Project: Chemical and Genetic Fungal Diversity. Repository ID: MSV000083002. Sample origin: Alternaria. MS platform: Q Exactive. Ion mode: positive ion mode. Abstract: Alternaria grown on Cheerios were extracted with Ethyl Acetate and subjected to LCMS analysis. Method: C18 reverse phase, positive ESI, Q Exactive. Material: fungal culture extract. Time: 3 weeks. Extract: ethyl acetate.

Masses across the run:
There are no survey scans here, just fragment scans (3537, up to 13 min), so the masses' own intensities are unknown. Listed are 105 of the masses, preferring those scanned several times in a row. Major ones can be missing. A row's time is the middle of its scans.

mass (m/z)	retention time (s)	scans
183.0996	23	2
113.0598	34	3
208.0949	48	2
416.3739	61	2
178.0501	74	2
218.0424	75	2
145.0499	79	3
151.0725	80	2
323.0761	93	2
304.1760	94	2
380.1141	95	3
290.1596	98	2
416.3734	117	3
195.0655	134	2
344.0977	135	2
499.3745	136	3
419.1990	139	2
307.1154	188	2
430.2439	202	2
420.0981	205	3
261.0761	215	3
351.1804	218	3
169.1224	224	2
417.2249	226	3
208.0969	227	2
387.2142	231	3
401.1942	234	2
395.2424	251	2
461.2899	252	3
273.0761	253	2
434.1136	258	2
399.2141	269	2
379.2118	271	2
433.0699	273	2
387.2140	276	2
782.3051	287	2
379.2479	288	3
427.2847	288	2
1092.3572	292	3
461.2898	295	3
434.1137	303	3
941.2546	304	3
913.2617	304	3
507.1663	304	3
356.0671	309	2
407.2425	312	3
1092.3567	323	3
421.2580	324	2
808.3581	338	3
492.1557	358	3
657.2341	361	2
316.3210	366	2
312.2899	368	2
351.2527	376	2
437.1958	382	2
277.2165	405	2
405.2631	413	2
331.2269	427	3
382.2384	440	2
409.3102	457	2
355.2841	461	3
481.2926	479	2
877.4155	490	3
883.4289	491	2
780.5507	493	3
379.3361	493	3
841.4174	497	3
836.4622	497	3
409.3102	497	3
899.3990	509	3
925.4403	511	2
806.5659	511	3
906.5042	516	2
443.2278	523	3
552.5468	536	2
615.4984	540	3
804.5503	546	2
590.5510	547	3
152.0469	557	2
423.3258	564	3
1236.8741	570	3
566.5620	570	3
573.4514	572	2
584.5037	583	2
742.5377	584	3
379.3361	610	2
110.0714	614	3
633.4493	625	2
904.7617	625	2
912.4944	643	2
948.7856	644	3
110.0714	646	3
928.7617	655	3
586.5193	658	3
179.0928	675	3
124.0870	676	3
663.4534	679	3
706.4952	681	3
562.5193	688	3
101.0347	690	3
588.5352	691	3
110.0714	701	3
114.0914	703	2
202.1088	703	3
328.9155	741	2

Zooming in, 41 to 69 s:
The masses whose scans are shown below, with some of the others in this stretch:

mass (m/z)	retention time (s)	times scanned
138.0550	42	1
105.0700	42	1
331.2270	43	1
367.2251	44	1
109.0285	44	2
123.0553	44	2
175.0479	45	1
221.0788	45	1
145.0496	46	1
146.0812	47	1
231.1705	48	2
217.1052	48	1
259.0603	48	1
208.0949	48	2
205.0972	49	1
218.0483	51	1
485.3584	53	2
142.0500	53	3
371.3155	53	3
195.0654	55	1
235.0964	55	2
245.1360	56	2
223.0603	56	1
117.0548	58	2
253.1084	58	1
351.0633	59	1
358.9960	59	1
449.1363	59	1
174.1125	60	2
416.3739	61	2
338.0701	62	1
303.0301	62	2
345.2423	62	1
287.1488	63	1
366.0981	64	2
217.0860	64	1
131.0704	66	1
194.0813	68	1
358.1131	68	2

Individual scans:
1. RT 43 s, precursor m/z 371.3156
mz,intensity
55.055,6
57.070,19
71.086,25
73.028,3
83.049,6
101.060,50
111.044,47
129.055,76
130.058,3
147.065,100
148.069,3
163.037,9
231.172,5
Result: Putatively Di(2-ethylhexyl) adipate (C22H42O4, [M+H]+): CCCCC(CC)COC(=O)CCCCC(=O)OCC(CC)CCCC. Class: Fatty Acyls.
Assigned peaks:
- 55.055 C4H7+
- 57.070 C4H9+ (*CCCC)
- 71.086 C5H11+
- 101.060 C5H9O2+
- 111.044 C6H7O2+
- 129.055 C6H9O3+
- 147.065 C6H11O4+

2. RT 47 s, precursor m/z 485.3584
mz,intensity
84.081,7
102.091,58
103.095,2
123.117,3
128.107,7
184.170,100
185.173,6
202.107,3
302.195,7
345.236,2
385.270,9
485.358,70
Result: Ion C26H49N2O6+, likely [M+H]+ of C26H48N2O6; structure open. (p = 0.98). Likely class: Piperidines.
Chance of each structure for C26H48N2O6 [M+H]+:
- CC1(C)CC(OC(=O)CCC(=O)OC2CC(C)(C)N(CCO)C(C)(C)C2)CC(C)(C)N1CCO 0.49
- CCON1C(C)(C)CC(OC(=O)CCC(=O)OC2CC(C)(C)N(OCC)C(C)(C)C2)CC1(C)C 0.05
- other 0.46
Assigned peaks:
- 84.081 C5H10N+
- 102.091 C5H12NO+
- 128.107 C7H14NO+
- 184.170 C11H22NO+
- 302.195 C15H28NO5+
- 385.270 C20H37N2O5+
- 485.358 precursor

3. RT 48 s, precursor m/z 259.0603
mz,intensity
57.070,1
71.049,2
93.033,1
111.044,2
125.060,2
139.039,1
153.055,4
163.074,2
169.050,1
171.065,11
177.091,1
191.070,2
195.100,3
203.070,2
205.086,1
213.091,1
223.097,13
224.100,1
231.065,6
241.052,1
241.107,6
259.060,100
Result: The ion is C14H11O5+. A better scan would help confirm this.

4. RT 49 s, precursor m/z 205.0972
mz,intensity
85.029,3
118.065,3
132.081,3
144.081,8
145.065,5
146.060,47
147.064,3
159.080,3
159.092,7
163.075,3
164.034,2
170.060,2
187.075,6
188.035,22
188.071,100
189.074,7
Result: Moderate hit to Tryptophan, NC(Cc1c[nH]c2ccccc12)C(=O)O; C11H12N2O2 as [M+H]+. The formula is firmer than the structure. Could also be O=C(O)CNCc1c[nH]c2ccccc12.
Assigned peaks:
- 118.065 C8H8N+
- 132.081 C9H10N+
- 144.081 C10H10N+
- 146.060 C9H8NO+
- 159.092 C10H11N2+
- 170.060 C11H8NO+
- 188.071 C11H10NO2+

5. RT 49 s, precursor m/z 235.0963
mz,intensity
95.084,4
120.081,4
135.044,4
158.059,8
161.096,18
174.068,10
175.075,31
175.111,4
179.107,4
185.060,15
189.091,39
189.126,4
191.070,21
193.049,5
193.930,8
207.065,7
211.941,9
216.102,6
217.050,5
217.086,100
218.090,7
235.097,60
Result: Ion C13H15O4+, likely [M+H]+ of C13H14O4; structure open. (p = 0.82).
Assigned peaks:
- 161.096 C11H13O+
- 175.075 C11H11O2+
- 179.107 C11H15O2+
- 185.060 C12H9O2+
- 189.091 C12H13O2+
- 191.070 C11H11O3+
- 193.049 C10H9O4+
- 207.065 C11H11O4+
- 217.086 C13H13O3+
- 235.097 precursor

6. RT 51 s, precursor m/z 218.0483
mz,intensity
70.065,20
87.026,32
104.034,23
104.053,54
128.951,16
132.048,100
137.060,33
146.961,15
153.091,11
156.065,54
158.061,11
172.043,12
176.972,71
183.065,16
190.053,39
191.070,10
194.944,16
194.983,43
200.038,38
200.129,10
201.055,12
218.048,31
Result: Tentative composition C8H12NO4S+. (p = 0.78).
Assigned peaks:
- 70.065 C4H8N+
- 87.026 C4H7S+
- 104.034 C3H6NO3+
- 104.053 C4H10NS+
- 132.048 C5H10NOS+
- 137.060 C8H9O2+
- 146.961 C3HNO4S+•
- 156.065 C7H10NO3+
- 172.043 C7H10NO2S+
- 190.053 C7H12NO3S+
- 200.038 C8H10NO3S+
- 218.048 precursor

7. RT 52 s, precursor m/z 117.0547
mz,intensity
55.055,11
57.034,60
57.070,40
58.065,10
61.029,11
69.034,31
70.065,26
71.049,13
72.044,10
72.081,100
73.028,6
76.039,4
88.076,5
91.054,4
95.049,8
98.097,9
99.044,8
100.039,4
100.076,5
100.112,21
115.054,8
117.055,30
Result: Precursor loses CH2O2 to 71.049, C2H4O2 to 57.034. Small ions: 99.044 C5H7O2+, 73.028 C3H5O2+, 72.044 C3H6NO+, 71.049 C4H7O+, 69.034 C4H5O+, 61.029 C2H5O2+, 57.070 C4H9+, 57.034 C3H5O+, 55.055 C4H7+.

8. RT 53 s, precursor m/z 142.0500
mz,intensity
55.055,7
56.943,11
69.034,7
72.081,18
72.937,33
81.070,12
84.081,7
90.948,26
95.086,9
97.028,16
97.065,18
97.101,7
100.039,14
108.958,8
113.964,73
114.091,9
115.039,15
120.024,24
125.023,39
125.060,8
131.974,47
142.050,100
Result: The ion is C6H8NO3+. A better scan would help confirm this. Some main peaks are unassigned, so the spectrum may be mixed.

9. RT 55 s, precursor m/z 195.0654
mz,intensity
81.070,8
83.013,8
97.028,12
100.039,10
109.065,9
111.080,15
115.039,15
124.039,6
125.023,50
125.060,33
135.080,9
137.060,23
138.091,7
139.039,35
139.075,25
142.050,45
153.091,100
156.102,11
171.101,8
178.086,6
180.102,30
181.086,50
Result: Ion C10H11O4+, likely [M+H]+ of C10H10O4; structure open. Some main peaks are unassigned, so the spectrum may be mixed.

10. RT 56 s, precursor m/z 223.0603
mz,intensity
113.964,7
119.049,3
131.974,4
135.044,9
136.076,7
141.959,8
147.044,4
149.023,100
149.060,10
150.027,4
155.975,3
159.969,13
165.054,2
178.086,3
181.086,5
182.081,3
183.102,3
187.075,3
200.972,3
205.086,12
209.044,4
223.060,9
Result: Ion C11H11O5+, likely [M+H]+ of C11H10O5; structure open. (p = 0.74).
Chance of each structure for C11H10O5 [M+H]+:
- 2-Succinylbenzoate, O=C(O)CCC(=O)c1ccccc1C(=O)O 0.08
- 3-(1,3-benzodioxol-5-yl)-2-oxobutanoic acid, CC(C(=O)C(=O)O)c1ccc2c(c1)OCO2 0.04
- 3-(1,3-benzodioxol-5-yl)-2-methyl-3-oxopropanoic acid, CC(C(=O)O)C(=O)c1ccc2c(c1)OCO2 0.04
- ethyl 2-(1,3-benzodioxol-5-yl)-2-oxoacetate, CCOC(=O)C(=O)c1ccc2c(c1)OCO2 0.04
- other 0.80
Assigned peaks:
- 135.044 C8H7O2+
- 149.023 C8H5O3+
- 149.060 C9H9O2+
- 209.044 C10H9O5+
- 223.060 precursor

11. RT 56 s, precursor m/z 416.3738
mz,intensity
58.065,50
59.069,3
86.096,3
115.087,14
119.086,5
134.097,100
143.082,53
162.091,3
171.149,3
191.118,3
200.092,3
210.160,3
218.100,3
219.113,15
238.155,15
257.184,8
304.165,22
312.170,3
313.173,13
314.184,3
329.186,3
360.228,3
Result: Small ions: 143.082 C6H11N2O2+, 134.097 C9H12N+, 115.087 C5H11N2O+, 58.065 C3H8N+.

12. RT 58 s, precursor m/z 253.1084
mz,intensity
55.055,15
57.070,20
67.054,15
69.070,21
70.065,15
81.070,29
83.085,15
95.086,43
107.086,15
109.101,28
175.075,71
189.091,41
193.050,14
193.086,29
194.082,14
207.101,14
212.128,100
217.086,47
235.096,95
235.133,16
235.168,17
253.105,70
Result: Precursor loses C2H4O2 to 193.086. Small ions: 109.101 C8H13+, 107.086 C8H11+, 95.086 C7H11+, 83.085 C6H11+, 81.070 C6H9+, 70.065 C4H8N+, 69.070 C5H9+, 67.054 C5H7+, 57.070 C4H9+, 55.055 C4H7+.

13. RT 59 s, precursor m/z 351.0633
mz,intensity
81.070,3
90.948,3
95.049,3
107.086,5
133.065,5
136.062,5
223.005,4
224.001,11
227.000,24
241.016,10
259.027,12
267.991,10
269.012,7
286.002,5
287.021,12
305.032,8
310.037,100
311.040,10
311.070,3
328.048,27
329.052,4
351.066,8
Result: Probably not a sample metabolite as such: iron adduct ion, FeC14H19N2O5+. (p = 0.74)

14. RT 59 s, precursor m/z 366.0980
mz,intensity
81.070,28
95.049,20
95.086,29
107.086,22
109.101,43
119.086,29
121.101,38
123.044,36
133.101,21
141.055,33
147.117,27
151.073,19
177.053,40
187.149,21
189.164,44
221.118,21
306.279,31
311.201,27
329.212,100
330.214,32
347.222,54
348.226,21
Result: Small ions: 147.117 C11H15+, 141.055 C7H9O3+, 133.101 C10H13+, 123.044 C7H7O2+, 121.101 C9H13+, 119.086 C9H11+, 109.101 C8H13+, 107.086 C8H11+, 95.086 C7H11+, 95.049 C6H7O+, 81.070 C6H9+.

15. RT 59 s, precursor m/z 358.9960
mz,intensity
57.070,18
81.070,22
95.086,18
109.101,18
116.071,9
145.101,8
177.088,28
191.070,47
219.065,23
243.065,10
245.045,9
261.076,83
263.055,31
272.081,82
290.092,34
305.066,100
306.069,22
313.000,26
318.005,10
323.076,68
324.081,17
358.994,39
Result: Small ions: 145.101 C11H13+, 116.071 C5H10NO2+, 109.101 C8H13+, 95.086 C7H11+, 81.070 C6H9+, 57.070 C4H9+.

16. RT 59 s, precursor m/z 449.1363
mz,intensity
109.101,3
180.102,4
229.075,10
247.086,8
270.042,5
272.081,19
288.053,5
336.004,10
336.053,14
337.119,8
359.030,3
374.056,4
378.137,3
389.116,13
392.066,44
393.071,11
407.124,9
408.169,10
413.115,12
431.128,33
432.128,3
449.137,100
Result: Precursor loses 2 H2O to 413.115. Small ions: 109.101 C8H13+.

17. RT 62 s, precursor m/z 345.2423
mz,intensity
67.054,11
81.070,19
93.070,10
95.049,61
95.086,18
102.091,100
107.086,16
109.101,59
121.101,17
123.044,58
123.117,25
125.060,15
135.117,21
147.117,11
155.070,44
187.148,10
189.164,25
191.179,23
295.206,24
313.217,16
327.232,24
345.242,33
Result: The ion is C22H33O3+. (p = 1.00). Likely class: Prenol lipids.
Chance of each structure for C22H32O3 [M+H]+:
- Tricycloalternarene 5b, COC1CCC2=C(CC3C(C(C)=CCC=C(C)C)CCC3(C)O2)C1=O 0.08
- Tricycloalternarene 5a, COC1CCC(=O)C2=C1OC1(C)CCC(C(C)=CCC=C(C)C)C1C2 0.06
- other 0.86
Assigned peaks:
- 67.054 C5H7+
- 81.070 C6H9+
- 93.070 C7H9+
- 95.049 C6H7O+
- 95.086 C7H11+
- 107.086 C8H11+
- 109.101 C8H13+
- 121.101 C9H13+
- 123.044 C7H7O2+
- 123.117 C9H15+
- 125.060 C7H9O2+
- 135.117 C10H15+
- 147.117 C11H15+
- 155.070 C8H11O3+
- 187.148 C14H19+
- 189.164 C14H21+
- 191.179 C14H23+
- 295.206 C21H27O+
- 313.217 C21H29O2+
- 327.232 C22H31O2+
- 345.242 precursor

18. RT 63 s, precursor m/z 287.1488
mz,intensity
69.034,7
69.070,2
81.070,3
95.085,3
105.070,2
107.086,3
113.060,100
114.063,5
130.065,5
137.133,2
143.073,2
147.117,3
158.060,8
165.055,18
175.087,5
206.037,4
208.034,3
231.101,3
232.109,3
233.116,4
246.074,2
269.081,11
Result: [M+H]+ of C14H22O6; best candidate, uncertain: C=C(C)C(=O)OCCOCCOCCOC(=O)C(=C)C. (p = 0.69).
Chance of each structure for C14H22O6 [M+H]+:
- C=C(C)C(=O)OCCOCCOCCOC(=O)C(=C)C 0.69
- other 0.31
Assigned peaks:
- 69.034 C4H5O+
- 113.060 C6H9O2+

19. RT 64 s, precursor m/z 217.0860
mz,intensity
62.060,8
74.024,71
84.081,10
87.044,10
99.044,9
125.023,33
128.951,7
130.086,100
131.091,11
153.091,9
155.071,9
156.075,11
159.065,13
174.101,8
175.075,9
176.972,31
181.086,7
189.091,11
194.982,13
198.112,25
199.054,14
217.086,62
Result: The ion is C13H13O3+. Possibly formed in the source. Some main peaks are unassigned, so the spectrum may be mixed.

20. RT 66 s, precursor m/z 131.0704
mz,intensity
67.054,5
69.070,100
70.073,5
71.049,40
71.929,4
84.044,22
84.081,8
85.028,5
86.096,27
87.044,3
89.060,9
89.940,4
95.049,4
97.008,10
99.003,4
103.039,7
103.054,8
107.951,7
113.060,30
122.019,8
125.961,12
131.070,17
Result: Precursor loses H2O to 113.060, C2H4O2 to 71.049. Small ions: 113.060 C6H9O2+, 103.039 C4H7O3+, 89.060 C4H9O2+, 85.028 C4H5O2+, 84.044 C4H6NO+, 71.049 C4H7O+, 69.070 C5H9+. Possible markers: 84.044 (glutamate or glutamine fragment).

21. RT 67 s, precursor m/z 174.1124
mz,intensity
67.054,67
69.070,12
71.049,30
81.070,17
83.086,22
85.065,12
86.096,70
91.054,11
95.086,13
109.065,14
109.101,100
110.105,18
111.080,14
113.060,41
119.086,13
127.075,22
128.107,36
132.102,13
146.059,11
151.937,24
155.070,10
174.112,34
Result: The ion is C8H16NO3+. (p = 0.99).
Assigned peaks:
- 67.054 C5H7+
- 69.070 C5H9+
- 71.049 C4H7O+
- 81.070 C6H9+
- 83.086 C6H11+
- 85.065 C5H9O+
- 86.096 C5H12N+
- 91.054 C7H7+
- 95.086 C7H11+
- 109.065 C7H9O+
- 111.080 C7H11O+
- 113.060 C6H9O2+
- 127.075 C7H11O2+
- 128.107 C7H14NO+
- 132.102 C6H14NO2+
- 174.112 precursor

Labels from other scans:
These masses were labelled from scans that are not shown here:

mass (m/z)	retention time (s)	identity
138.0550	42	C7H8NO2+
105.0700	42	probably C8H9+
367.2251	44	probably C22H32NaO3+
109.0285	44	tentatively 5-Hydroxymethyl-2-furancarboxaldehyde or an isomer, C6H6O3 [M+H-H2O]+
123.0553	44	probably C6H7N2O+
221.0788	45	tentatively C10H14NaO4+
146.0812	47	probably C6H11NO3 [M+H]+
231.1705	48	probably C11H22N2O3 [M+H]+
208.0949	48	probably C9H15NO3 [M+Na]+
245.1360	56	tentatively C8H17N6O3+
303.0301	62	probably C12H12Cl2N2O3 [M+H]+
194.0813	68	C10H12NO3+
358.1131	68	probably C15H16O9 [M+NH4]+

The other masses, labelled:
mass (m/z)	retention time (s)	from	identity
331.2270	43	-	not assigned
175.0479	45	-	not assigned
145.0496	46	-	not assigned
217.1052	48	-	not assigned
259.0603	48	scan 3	probably C14H11O5+
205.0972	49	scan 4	tentatively Tryptophan or an isomer, C11H12N2O2 [M+H]+
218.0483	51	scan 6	tentatively C8H12NO4S+
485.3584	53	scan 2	probably C26H48N2O6 [M+H]+
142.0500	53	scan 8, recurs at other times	probably C6H8NO3+ (the spectrum may be mixed) (perhaps background, or a peak's tail)
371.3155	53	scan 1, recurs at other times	putatively Di(2-ethylhexyl) adipate, C22H42O4 [M+H]+, usually a lab contaminant (perhaps background, or a peak's tail)
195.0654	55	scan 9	probably C10H10O4 [M+H]+ (the spectrum may be mixed)
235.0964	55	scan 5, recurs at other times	probably C13H14O4 [M+H]+ (perhaps background, or a peak's tail)
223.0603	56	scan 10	probably C11H10O5 [M+H]+
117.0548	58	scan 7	not assigned
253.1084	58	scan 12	not assigned
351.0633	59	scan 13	probably an iron adduct ion
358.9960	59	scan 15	not assigned
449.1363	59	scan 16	not assigned
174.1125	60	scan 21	C8H16NO3+
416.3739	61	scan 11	not assigned
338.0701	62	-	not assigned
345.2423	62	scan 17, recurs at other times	C22H33O3+ (perhaps background, or a peak's tail)
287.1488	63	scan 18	tentatively C=C(C)C(=O)OCCOCCOCCOC(=O)C(=C)C, C14H22O6 [M+H]+, usually a lab contaminant
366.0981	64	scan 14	not assigned
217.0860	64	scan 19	probably C13H13O3+ (the spectrum may be mixed)
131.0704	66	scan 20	not assigned